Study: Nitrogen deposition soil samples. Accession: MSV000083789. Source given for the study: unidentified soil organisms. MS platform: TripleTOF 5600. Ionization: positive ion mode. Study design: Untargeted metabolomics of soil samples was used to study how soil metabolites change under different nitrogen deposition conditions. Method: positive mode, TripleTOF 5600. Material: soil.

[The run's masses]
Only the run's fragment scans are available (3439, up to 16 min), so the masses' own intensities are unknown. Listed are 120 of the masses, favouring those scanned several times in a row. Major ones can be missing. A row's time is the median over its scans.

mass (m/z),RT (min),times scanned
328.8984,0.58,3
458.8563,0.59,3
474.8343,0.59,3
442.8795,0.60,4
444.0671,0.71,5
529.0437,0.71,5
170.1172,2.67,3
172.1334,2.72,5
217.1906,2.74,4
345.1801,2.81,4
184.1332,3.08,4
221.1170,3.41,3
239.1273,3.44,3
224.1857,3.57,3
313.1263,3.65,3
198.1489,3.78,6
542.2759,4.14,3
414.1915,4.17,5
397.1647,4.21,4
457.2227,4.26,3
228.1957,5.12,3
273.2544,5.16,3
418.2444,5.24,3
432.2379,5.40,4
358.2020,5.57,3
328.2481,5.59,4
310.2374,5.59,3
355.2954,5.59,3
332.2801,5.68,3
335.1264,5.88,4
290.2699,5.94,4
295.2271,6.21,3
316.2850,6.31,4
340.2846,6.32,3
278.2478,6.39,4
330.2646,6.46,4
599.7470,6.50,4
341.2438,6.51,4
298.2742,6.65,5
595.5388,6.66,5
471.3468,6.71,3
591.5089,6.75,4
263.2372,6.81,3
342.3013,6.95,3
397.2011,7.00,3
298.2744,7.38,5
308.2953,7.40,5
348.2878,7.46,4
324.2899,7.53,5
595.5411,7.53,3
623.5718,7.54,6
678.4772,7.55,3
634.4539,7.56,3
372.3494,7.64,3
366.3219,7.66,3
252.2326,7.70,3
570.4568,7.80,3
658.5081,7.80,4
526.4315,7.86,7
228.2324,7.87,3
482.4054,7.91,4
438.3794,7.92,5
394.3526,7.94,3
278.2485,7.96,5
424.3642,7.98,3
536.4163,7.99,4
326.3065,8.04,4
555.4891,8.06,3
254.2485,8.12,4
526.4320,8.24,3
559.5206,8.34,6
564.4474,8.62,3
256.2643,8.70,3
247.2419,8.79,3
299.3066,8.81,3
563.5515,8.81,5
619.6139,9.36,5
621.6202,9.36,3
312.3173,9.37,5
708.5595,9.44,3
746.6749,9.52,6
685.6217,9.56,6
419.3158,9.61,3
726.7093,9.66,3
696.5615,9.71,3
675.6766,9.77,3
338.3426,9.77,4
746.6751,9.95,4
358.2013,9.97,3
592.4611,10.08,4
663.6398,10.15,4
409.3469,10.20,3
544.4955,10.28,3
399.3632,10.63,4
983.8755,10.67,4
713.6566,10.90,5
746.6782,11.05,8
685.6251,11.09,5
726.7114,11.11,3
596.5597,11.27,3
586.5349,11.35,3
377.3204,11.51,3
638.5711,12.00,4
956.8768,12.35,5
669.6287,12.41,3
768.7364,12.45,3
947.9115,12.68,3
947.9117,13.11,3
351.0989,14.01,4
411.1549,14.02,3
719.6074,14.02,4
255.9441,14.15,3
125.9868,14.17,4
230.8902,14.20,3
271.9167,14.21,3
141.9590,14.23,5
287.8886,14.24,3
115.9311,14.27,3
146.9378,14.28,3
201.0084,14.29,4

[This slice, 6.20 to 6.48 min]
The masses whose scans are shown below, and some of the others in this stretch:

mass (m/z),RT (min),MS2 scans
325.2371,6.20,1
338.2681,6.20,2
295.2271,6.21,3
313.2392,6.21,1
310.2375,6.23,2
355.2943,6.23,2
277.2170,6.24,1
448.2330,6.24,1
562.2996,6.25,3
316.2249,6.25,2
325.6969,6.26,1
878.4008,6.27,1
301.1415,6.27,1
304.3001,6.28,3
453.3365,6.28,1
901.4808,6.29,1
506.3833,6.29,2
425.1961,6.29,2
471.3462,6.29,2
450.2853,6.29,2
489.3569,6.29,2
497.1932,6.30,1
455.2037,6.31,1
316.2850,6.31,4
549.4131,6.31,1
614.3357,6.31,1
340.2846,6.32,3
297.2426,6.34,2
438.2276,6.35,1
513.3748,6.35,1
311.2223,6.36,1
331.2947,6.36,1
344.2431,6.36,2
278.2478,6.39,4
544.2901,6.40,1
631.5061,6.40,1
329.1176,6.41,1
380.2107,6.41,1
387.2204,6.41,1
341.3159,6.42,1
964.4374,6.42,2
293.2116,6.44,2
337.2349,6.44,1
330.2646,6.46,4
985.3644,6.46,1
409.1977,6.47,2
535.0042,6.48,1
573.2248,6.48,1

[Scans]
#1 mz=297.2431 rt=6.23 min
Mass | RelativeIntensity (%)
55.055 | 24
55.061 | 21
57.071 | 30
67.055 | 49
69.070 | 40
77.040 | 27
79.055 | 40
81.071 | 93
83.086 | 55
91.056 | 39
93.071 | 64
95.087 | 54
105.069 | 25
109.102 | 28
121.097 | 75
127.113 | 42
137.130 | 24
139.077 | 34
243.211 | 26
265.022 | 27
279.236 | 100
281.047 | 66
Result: Composition C18H33O3+; not identified further. (p = 1.00).
Fragment ions:
  m/z 55.055 C4H7+
  m/z 57.071 C4H9+
  m/z 67.055 C5H7+
  m/z 69.070 C5H9+
  m/z 77.040 C6H5+
  m/z 79.055 C6H7+
  m/z 81.071 C6H9+
  m/z 83.086 C6H11+
  m/z 91.056 C7H7+
  m/z 93.071 C7H9+
  m/z 95.087 C7H11+
  m/z 105.069 C8H9+
  m/z 109.102 C8H13+ (loss of C10H20O3)
  m/z 127.113 C8H15O+ (loss of C10H18O2)
  m/z 139.077 C8H11O2+ (loss of C10H22O)
  m/z 243.211 C18H27+ (loss of 3 H2O)

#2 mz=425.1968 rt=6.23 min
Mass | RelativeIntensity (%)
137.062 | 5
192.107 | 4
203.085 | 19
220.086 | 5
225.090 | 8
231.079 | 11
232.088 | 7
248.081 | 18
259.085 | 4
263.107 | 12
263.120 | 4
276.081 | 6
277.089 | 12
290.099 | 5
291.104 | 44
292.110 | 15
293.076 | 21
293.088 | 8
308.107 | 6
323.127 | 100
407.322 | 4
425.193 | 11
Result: Ion C25H29O6+, likely [M+H]+ of C25H28O6; structure open. (p = 0.70).
Fragment ions:
  m/z 203.085 C16H11+
  m/z 225.090 C15H13O2+
  m/z 231.079 C17H11O+ (loss of C8H18O5)
  m/z 263.107 C18H15O2+ (loss of C7H14O4)
  m/z 277.089 C18H13O3+ (loss of C7H16O3)
  m/z 291.104 C19H15O3+ (loss of C6H14O3)
  m/z 323.127 C20H19O4+ (loss of C5H10O2)
  m/z 425.193 C25H29O6+ (precursor)

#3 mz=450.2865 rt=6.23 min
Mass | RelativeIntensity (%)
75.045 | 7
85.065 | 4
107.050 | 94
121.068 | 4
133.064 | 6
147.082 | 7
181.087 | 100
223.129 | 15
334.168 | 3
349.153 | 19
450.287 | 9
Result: Ion C25H40NO6+, likely [M+NH4]+ of C25H36O6; structure open. (p = 0.96). Likely class: Benzene and substituted derivatives.
Ranked candidates for C25H36O6 [M+NH4]+:
  CC(C)OCC(O)COc1ccc(Cc2ccc(OCC(O)COC(C)C)cc2)cc1 (in silico), p=20%
  something else, p=80%
Fragment ions:
  m/z 75.045 C3H7O2+
  m/z 107.050 C7H7O+
  m/z 133.064 C9H9O+
  m/z 147.082 C10H11O+
  m/z 181.087 C10H13O3+
  m/z 450.287 C25H40NO6+ (precursor)

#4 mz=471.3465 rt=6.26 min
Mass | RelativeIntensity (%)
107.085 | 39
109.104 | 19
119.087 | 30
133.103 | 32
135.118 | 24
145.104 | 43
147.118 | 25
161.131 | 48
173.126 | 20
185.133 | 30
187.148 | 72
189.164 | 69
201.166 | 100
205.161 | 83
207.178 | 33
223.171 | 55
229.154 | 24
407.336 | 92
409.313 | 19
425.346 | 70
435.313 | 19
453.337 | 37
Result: Composition C30H47O4+; not identified further. (p = 1.00). Likely class: Prenol lipids.
Fragment ions:
  m/z 107.085 C8H11+
  m/z 119.087 C9H11+
  m/z 133.103 C10H13+
  m/z 135.118 C10H15+
  m/z 147.118 C11H15+
  m/z 185.133 C14H17+
  m/z 187.148 C14H19+
  m/z 189.164 C14H21+
  m/z 201.166 C15H21+
  m/z 205.161 C14H21O+
  m/z 223.171 C14H23O2+
  m/z 407.336 C29H43O+ (loss of CH2O2 + H2O)
  m/z 409.313 C28H41O2+ (loss of C2H6O2)
  m/z 425.346 C29H45O2+ (loss of CH2O2)
  m/z 453.337 C30H45O3+ (loss of H2O)

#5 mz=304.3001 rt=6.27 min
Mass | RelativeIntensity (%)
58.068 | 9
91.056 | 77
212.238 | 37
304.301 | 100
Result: Benzododecinium, CCCCCCCCCCCC[N+](C)(C)Cc1ccccc1 or a close isomer (C21H38N, [M]+). (p = 0.96).
Ranked candidates for C21H38N [M]+:
  Benzododecinium, CCCCCCCCCCCC[N+](C)(C)Cc1ccccc1, p=48%
  something else, p=52%
Fragment ions:
  m/z 91.056 C7H7+
  m/z 212.238 C14H30N+ (loss of C7H8)
  m/z 304.301 C21H38N+ (precursor)

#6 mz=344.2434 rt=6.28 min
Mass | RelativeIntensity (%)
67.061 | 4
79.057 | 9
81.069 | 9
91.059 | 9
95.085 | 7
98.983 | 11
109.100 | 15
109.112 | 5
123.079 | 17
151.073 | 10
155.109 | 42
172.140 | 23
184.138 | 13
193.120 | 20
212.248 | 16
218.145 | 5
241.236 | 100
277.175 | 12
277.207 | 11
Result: Ion formula probably C18H34NO5+. This scan alone may not settle the call.

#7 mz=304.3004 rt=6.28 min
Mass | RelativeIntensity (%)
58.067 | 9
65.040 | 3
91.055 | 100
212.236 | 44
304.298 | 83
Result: Benzododecinium, CCCCCCCCCCCC[N+](C)(C)Cc1ccccc1 or a close isomer (C21H38N, [M]+). (p = 0.96). Likely class: Benzene and substituted derivatives.
Ranked candidates for C21H38N [M]+:
  Benzododecinium, CCCCCCCCCCCC[N+](C)(C)Cc1ccccc1, p=48%
  something else, p=52%
Fragment ions:
  m/z 91.055 C7H7+
  m/z 212.236 C14H30N+ (loss of C7H8)
  m/z 304.298 C21H38N+ (precursor)

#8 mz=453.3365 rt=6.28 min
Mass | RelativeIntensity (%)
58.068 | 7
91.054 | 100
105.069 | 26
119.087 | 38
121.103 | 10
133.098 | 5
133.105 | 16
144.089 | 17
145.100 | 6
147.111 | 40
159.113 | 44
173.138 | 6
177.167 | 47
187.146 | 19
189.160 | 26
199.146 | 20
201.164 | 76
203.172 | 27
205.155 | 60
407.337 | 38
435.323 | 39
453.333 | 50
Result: Composition C30H45O3+; not identified further. Possibly formed in the source.

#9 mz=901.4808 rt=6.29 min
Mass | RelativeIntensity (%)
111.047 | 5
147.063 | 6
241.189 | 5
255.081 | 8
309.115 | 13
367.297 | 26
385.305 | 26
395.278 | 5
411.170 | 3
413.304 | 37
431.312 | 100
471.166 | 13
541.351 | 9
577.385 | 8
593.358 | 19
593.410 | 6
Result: Ion formula probably C45H73O18+.

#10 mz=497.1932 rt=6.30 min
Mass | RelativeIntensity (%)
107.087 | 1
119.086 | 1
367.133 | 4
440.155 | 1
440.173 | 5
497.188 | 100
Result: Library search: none. Tentative formulas, best first: C26H29N2O8+ 0.13. Low-mass fragments fit 119.086 C9H11+, 107.087 C8H11+.

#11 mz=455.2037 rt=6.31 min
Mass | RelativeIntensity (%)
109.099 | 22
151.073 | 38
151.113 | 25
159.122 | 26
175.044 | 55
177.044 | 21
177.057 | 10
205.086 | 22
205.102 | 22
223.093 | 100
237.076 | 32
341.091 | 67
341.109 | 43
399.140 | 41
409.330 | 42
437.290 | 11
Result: Ion formula probably C26H31O7+. This scan alone may not settle the call.

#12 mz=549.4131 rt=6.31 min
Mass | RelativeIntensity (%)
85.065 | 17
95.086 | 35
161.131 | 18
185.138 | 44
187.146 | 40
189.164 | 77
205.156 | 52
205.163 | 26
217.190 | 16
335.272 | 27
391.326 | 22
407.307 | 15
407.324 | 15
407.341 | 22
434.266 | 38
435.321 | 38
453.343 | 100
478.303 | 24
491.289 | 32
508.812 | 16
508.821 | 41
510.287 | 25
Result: Ion formula probably C33H57O6+. This scan alone may not settle the call. Some main peaks are unassigned, so the spectrum may be mixed.

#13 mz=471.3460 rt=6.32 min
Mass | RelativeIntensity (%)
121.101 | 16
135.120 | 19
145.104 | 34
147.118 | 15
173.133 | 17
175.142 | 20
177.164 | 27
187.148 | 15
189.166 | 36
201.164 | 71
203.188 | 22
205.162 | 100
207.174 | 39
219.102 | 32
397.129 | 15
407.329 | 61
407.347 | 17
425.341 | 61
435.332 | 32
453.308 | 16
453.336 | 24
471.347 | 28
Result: Composition C30H47O4+; not identified further. (p = 1.00).
Fragment ions:
  m/z 121.101 C9H13+
  m/z 147.118 C11H15+
  m/z 173.133 C13H17+
  m/z 177.164 C13H21+
  m/z 187.148 C14H19+
  m/z 201.164 C15H21+
  m/z 207.174 C14H23O+
  m/z 219.102 C13H15O3+
  m/z 407.329 C29H43O+ (loss of CH2O2 + H2O)
  m/z 425.341 C29H45O2+ (loss of CH2O2)
  m/z 453.336 C30H45O3+ (loss of H2O)
  m/z 471.347 C30H47O4+ (precursor)

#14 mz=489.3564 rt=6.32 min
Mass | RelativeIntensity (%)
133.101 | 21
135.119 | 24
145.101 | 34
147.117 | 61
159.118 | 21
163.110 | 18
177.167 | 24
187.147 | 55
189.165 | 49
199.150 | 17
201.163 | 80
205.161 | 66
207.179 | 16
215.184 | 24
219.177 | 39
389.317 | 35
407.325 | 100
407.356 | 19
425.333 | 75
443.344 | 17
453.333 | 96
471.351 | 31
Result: Ion C30H49O5+, likely [M+H]+ of C30H48O5; structure open.

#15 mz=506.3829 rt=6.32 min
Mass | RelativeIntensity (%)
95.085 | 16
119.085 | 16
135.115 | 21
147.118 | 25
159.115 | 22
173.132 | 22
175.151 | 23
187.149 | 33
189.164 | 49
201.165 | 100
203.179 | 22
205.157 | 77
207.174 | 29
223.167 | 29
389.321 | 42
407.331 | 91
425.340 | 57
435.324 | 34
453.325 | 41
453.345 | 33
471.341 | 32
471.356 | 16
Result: Appears at about the same time as scan 14, and the two masses fit one molecule, C30H48O5, as [M+H]+ there and [M+NH4]+ here. So this ion is probably C30H52NO5+.
Fragment ions:
  m/z 95.085 C7H11+
  m/z 119.085 C9H11+
  m/z 147.118 C11H15+
  m/z 173.132 C13H17+
  m/z 187.149 C14H19+
  m/z 189.164 C14H21+
  m/z 201.165 C15H21+
  m/z 203.179 C15H23+
  m/z 207.174 C14H23O+
  m/z 389.321 C29H41+
  m/z 407.331 C29H43O+
  m/z 425.340 C29H45O2+
  m/z 435.324 C30H43O2+

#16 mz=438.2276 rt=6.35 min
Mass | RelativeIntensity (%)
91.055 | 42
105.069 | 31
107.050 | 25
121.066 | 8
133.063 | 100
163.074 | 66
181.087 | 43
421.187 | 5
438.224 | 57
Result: Ion formula probably C26H32NO5+.

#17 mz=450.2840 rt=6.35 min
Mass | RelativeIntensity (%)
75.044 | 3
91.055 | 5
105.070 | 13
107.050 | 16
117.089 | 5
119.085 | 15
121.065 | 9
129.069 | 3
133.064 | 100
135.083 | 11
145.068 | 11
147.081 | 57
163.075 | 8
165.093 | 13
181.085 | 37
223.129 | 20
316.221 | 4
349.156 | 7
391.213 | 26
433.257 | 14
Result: Ion C25H40NO6+, likely [M+NH4]+ of C25H36O6; structure open. (p = 0.99). Likely class: Benzene and substituted derivatives.
Fragment ions:
  m/z 91.055 C7H7+
  m/z 105.070 C8H9+
  m/z 107.050 C7H7O+
  m/z 119.085 C9H11+
  m/z 121.065 C8H9O+
  m/z 133.064 C9H9O+
  m/z 147.081 C10H11O+
  m/z 163.075 C10H11O2+
  m/z 165.093 C10H13O2+
  m/z 181.085 C10H13O3+
  m/z 391.213 C22H31O6+ (loss of C3H9N)
  m/z 433.257 C25H37O6+ (loss of NH3)

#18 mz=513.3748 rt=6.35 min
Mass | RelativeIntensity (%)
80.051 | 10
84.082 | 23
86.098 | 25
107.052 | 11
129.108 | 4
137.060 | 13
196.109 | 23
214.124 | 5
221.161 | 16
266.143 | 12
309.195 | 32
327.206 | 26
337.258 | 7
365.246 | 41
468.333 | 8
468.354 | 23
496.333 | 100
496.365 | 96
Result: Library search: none. No formula scored well. Neutral losses: CH3NO to 468.354. Low-mass fragments fit 86.098 C5H12N+, 84.082 C5H10N+, 80.051 C5H6N+.

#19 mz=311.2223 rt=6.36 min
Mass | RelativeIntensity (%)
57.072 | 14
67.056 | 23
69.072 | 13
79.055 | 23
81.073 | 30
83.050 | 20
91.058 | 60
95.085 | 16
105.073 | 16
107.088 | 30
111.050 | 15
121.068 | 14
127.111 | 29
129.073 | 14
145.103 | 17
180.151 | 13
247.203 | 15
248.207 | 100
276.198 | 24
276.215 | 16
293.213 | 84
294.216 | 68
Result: Ion C18H31O4+, likely [M+H]+ of C18H30O4; structure open. Some main peaks are unassigned, so the spectrum may be mixed.

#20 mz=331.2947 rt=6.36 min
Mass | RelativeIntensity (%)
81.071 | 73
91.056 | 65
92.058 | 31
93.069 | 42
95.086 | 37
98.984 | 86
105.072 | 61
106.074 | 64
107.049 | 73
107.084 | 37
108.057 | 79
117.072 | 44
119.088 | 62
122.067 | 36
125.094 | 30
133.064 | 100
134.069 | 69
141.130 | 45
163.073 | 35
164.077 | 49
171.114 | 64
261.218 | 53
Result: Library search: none. No formula scored well. Low-mass fragments fit 95.086 C7H11+, 81.071 C6H9+.

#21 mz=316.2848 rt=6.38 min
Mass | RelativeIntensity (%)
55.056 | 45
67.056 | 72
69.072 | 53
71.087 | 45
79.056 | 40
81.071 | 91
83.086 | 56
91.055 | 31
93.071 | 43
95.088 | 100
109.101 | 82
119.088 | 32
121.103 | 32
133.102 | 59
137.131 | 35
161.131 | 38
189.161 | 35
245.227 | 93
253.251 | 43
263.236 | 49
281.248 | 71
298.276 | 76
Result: Composition C18H38NO3+; not identified further. (p = 1.00).
Fragment ions:
  m/z 67.056 C5H7+
  m/z 69.072 C5H9+
  m/z 79.056 C6H7+
  m/z 81.071 C6H9+
  m/z 83.086 C6H11+
  m/z 91.055 C7H7+
  m/z 93.071 C7H9+
  m/z 109.101 C8H13+
  m/z 121.103 C9H13+
  m/z 133.102 C10H13+
  m/z 245.227 C18H29+
  m/z 253.251 C17H33O+ (loss of CH5NO2)
  m/z 263.236 C18H31O+ (loss of 2 H2O + NH3)
  m/z 281.248 C18H33O2+ (loss of H2O + NH3)
  m/z 298.276 C18H36NO2+ (loss of H2O)

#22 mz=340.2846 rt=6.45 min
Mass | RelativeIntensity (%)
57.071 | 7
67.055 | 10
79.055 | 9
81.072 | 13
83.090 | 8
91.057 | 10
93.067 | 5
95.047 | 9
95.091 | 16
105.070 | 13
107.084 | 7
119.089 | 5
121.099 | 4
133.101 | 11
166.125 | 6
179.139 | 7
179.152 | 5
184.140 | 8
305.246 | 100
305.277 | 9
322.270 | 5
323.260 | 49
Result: Ion C20H38NO3+, likely [M+NH4]+ of C20H34O3; structure open. (p = 0.94).
Ranked candidates for C20H34O3 [M+NH4]+:
  9-(5-heptylfuran-2-yl)nonanoic acid, CCCCCCCc1ccc(CCCCCCCCC(=O)O)o1, p=10%
  9-(5-hexyl-3-methylfuran-2-yl)nonanoic acid, CCCCCCc1cc(C)c(CCCCCCCCC(=O)O)o1, p=6%
  something else, p=84%
Fragment ions:
  m/z 57.071 C4H9+
  m/z 67.055 C5H7+
  m/z 79.055 C6H7+
  m/z 105.070 C8H9+
  m/z 133.101 C10H13+
  m/z 166.125 C10H16NO+ (loss of C10H22O2)
  m/z 305.246 C20H33O2+ (loss of H2O + NH3)
  m/z 323.260 C20H35O3+ (loss of NH3)

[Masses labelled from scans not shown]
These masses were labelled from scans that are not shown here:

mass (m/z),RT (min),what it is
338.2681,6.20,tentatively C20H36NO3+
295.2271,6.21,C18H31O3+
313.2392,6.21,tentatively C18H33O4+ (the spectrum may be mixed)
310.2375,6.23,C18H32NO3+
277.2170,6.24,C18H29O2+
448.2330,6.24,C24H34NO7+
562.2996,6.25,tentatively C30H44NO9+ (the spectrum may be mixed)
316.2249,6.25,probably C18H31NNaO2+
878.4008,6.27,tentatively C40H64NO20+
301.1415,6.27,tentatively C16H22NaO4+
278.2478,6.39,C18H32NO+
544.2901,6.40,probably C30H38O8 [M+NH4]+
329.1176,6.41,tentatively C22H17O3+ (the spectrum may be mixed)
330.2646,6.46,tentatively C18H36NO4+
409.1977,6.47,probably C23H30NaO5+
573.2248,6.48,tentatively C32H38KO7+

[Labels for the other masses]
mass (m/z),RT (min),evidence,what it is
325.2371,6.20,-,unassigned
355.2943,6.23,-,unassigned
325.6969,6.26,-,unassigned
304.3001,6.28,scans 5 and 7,"Benzododecinium or an isomer, C21H38N [M]+, usually a lab contaminant"
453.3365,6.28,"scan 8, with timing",probably [M+H-2H2O]+ of the molecule that gives 489.3569 (C30H48O5)
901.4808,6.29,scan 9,tentatively C45H73O18+
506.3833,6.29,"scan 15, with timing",probably [M+NH4]+ of the molecule that gives 489.3569 (C30H48O5)
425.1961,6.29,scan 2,probably C25H28O6 [M+H]+
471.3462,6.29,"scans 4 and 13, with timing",probably [M+H-H2O]+ of the molecule that gives 489.3569 (C30H48O5)
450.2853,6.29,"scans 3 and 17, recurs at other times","probably C25H36O6 [M+NH4]+ (perhaps background, or a peak's tail)"
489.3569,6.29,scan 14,probably C30H48O5 [M+H]+
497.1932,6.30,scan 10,unassigned
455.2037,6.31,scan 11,tentatively C26H31O7+
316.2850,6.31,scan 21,C18H38NO3+
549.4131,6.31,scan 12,tentatively C33H57O6+ (the spectrum may be mixed)
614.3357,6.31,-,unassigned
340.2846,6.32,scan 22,probably C20H34O3 [M+NH4]+
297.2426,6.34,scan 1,C18H33O3+
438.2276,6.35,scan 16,tentatively C26H32NO5+
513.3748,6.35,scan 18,unassigned
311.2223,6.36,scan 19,probably C18H30O4 [M+H]+ (the spectrum may be mixed)
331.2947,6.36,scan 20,unassigned
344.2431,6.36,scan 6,tentatively C18H34NO5+
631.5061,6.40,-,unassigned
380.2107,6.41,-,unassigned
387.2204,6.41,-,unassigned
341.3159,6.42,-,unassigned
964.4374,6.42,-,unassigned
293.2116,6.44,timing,probably [M+H-H2O]+ of the molecule that gives 311.2223 (C18H30O4)
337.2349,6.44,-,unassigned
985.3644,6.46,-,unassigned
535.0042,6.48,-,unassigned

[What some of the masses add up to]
- At 6.29 min, 4 masses probably come from one molecule, C30H48O5: 489.3569 [M+H]+, 506.3833 [M+NH4]+, 471.3462 [M+H-H2O]+ and 453.3365 [M+H-2H2O]+.
- At 6.36 min, 2 masses probably come from one molecule, C18H30O4: 311.2223 [M+H]+ and 293.2116 [M+H-H2O]+.